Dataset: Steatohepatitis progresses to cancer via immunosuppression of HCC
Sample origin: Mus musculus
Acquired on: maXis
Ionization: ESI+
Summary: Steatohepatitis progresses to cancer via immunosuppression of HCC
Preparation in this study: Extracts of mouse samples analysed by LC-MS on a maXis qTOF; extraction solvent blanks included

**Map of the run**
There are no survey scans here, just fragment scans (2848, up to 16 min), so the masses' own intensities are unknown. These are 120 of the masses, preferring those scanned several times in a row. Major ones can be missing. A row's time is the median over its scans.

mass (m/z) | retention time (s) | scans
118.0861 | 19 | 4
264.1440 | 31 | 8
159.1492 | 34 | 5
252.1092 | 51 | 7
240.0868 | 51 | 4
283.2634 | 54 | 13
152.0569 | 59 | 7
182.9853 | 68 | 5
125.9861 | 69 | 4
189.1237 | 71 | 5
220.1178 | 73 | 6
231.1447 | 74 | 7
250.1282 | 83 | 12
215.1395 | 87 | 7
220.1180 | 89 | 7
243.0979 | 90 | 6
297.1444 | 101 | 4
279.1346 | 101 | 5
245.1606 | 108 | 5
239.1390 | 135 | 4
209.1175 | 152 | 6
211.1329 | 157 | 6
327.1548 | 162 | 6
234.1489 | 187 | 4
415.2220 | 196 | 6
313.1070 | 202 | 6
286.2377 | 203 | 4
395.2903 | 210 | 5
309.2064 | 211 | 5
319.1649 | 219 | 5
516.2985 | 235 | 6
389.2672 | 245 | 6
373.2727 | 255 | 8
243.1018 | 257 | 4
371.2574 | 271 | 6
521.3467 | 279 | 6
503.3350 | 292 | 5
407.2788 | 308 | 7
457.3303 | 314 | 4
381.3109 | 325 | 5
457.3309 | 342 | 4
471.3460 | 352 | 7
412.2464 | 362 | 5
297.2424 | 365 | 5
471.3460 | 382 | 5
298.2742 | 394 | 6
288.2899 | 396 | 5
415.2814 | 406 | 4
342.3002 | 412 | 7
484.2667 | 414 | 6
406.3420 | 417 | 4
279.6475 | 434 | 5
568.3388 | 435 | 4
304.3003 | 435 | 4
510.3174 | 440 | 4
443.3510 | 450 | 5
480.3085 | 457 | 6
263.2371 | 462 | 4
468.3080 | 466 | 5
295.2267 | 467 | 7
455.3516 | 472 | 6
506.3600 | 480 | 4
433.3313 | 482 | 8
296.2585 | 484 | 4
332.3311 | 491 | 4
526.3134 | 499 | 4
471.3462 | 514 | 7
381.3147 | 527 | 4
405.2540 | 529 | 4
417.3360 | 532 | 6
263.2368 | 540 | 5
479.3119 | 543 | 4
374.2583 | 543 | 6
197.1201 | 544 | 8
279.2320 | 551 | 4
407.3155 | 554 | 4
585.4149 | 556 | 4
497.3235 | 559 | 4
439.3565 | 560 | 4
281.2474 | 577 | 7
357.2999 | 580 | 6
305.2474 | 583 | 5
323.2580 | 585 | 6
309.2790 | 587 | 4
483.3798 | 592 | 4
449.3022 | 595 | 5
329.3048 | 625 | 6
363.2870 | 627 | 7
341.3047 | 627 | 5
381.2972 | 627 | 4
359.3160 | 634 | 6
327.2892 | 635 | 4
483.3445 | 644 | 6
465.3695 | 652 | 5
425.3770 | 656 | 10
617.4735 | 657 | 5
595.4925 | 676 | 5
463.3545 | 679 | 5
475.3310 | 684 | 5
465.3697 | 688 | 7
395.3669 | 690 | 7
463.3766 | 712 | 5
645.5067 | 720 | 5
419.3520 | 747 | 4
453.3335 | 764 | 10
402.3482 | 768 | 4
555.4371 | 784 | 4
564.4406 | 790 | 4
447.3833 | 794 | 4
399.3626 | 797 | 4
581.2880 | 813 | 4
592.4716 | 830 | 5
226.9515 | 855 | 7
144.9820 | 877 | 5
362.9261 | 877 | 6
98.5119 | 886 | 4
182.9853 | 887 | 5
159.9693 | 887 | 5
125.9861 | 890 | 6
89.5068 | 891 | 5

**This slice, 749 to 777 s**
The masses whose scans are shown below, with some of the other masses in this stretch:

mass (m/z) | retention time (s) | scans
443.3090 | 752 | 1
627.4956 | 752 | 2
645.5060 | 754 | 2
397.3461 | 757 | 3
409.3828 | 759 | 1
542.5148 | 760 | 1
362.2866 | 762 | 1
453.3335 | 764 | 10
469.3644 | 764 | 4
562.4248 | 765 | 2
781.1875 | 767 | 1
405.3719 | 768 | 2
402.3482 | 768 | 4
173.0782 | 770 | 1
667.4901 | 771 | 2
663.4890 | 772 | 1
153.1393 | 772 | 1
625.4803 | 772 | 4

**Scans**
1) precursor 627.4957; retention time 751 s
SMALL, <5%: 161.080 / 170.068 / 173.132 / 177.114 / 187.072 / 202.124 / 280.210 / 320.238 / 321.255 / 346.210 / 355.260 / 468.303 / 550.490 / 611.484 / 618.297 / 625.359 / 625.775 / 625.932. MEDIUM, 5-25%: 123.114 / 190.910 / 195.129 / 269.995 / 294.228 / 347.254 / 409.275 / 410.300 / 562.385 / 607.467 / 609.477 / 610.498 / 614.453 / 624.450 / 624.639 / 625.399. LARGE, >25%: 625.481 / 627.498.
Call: Tentative composition C40H67O5+. A better scan would help confirm this.

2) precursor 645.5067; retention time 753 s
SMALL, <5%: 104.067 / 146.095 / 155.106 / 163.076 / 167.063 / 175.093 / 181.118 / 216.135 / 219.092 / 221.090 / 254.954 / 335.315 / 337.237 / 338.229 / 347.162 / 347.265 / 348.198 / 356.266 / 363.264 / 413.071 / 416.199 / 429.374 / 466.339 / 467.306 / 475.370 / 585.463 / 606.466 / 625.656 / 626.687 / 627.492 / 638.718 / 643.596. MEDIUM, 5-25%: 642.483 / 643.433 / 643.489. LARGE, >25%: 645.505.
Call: Tentative composition C40H69O6+. A better scan would help confirm this.

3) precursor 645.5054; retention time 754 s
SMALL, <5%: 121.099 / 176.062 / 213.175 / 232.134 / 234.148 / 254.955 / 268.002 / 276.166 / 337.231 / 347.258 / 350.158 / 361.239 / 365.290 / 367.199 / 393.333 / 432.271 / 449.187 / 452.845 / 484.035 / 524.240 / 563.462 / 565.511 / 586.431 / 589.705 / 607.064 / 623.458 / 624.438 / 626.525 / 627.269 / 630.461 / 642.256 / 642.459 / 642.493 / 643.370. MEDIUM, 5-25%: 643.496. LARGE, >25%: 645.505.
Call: Tentative composition C40H69O6+. A better scan would help confirm this.

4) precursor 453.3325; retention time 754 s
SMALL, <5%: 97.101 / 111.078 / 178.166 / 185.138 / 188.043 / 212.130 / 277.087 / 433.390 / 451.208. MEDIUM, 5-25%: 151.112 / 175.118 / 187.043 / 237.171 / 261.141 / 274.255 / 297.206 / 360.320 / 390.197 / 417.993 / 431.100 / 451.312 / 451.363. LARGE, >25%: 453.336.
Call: Small ions: 151.112 C10H15O+, 97.101 C7H13+.

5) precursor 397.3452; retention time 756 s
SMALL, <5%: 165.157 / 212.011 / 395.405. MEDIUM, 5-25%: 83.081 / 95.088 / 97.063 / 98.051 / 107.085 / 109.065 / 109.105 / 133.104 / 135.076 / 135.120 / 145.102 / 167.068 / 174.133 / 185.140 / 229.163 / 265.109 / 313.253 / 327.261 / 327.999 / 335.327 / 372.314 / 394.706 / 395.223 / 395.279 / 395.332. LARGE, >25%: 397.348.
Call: Tentative composition C28H45O+. A better scan would help confirm this.

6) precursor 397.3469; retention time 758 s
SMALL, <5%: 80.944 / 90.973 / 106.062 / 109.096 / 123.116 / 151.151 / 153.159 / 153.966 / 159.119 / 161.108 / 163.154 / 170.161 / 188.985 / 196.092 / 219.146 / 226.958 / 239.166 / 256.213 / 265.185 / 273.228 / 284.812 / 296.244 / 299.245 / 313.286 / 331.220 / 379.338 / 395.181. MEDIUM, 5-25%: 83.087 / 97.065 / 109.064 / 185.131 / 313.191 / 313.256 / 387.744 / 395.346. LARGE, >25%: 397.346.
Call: Tentative composition C28H45O+.

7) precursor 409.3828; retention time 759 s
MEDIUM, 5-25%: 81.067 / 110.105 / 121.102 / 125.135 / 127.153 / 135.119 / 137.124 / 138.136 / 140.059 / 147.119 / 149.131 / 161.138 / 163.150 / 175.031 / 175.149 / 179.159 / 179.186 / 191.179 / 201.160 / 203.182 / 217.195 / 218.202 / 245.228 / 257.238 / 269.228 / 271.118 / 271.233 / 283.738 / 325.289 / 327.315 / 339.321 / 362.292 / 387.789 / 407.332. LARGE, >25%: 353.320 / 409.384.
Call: Tentative composition C30H49+.

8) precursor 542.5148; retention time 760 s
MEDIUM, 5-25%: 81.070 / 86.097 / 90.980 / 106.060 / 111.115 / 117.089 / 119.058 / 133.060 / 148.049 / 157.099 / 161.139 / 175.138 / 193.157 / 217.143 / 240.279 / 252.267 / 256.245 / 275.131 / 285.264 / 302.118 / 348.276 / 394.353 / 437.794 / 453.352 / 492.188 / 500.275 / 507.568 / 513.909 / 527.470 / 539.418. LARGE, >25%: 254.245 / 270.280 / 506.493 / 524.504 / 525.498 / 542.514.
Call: The ion is C33H68NO4+.

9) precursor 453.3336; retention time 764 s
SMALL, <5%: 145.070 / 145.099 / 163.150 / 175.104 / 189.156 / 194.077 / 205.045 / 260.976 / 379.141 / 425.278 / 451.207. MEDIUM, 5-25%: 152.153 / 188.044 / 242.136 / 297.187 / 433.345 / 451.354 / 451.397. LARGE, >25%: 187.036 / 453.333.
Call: Tentative composition C28H46NaO3+. This ion alone may not settle the call. Estimated probability 0.57.
Peak assignments: m/z 187.036 C9H8NaO3+; m/z 188.044 C9H9NaO3+•; m/z 453.333 C28H46NaO3+ (precursor)

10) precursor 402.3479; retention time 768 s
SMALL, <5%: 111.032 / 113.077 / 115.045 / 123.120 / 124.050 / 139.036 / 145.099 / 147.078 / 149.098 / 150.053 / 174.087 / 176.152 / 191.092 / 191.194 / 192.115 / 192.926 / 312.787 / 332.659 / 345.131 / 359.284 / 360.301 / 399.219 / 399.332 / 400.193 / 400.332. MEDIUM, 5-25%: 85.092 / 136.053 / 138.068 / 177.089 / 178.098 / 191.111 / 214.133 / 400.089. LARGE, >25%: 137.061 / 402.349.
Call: Small ions: 174.087 C6H12N3O3+, 124.050 C5H6N3O+.

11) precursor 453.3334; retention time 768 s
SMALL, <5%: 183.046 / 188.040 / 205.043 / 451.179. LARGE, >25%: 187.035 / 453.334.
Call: Tentative composition C28H46NaO3+. This ion alone may not settle the call.

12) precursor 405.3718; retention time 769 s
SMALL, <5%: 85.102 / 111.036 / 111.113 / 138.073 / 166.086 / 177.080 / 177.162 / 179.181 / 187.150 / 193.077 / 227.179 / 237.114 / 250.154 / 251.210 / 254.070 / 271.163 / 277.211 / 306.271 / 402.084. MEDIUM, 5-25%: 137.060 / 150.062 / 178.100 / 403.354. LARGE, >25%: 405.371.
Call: Small ions: 137.060 C8H9O2+, 85.102 C6H13+.

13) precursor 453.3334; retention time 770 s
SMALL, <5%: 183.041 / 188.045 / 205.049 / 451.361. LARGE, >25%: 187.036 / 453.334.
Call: Ranked ion formulas (unconfirmed): C23H50O6P+, score 0.43.

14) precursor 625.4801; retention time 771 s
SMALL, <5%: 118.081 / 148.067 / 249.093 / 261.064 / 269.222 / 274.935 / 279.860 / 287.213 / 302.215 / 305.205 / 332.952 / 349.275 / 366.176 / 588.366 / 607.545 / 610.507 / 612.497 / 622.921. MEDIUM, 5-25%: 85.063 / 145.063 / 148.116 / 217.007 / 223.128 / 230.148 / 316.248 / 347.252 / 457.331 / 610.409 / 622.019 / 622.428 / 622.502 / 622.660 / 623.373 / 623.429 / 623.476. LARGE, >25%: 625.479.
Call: The ion is C38H66NaO5+. This ion alone may not settle the call.

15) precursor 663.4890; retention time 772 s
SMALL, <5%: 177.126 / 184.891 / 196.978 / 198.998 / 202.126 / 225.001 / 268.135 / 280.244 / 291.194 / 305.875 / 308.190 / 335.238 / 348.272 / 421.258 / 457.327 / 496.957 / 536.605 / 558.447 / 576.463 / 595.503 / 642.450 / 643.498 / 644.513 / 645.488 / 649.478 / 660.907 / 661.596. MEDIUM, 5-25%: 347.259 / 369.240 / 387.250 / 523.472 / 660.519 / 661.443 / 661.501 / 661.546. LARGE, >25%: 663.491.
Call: Tentative composition C36H68N2NaO7+. This ion alone may not settle the call.

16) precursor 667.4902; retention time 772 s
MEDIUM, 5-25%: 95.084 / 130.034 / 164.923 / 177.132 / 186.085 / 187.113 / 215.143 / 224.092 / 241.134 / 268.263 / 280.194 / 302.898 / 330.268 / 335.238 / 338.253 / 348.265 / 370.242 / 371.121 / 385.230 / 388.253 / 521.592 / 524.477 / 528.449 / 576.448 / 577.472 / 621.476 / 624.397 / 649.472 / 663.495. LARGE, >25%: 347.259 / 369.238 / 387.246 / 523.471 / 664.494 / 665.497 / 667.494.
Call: Tentative composition C40H68NaO6+. This ion alone may not settle the call.

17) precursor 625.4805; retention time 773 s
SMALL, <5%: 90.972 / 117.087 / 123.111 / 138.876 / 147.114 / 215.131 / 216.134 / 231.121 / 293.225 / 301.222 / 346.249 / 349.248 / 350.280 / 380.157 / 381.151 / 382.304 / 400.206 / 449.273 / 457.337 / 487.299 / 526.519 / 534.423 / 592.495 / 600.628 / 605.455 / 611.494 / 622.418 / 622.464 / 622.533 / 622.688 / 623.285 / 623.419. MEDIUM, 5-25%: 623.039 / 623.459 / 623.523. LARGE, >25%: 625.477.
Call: Tentative composition C38H66NaO5+. This ion alone may not settle the call.

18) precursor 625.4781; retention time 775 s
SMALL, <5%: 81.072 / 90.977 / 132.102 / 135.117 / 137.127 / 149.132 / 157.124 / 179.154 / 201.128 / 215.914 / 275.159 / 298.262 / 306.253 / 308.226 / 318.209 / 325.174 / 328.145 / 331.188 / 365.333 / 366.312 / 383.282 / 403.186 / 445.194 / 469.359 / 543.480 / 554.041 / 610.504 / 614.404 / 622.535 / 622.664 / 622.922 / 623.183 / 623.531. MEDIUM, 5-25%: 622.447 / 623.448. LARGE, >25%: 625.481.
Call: Tentative composition C38H66NaO5+. This ion alone may not settle the call.

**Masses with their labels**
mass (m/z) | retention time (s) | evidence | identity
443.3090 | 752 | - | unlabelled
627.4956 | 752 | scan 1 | tentatively C40H67O5+
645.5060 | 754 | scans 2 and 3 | tentatively C40H69O6+
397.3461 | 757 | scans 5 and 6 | tentatively C28H45O+
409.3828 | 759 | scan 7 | tentatively C30H49+
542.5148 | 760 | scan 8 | probably C33H68NO4+
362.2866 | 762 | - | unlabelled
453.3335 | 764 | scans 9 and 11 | tentatively C28H46NaO3+
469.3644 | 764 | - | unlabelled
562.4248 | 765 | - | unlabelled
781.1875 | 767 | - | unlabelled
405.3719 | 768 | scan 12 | unlabelled
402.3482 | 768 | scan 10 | unlabelled
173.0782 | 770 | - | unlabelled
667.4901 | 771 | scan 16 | tentatively C40H68NaO6+
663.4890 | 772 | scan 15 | tentatively C36H68N2NaO7+
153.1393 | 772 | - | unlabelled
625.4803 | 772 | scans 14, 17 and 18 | probably C38H66NaO5+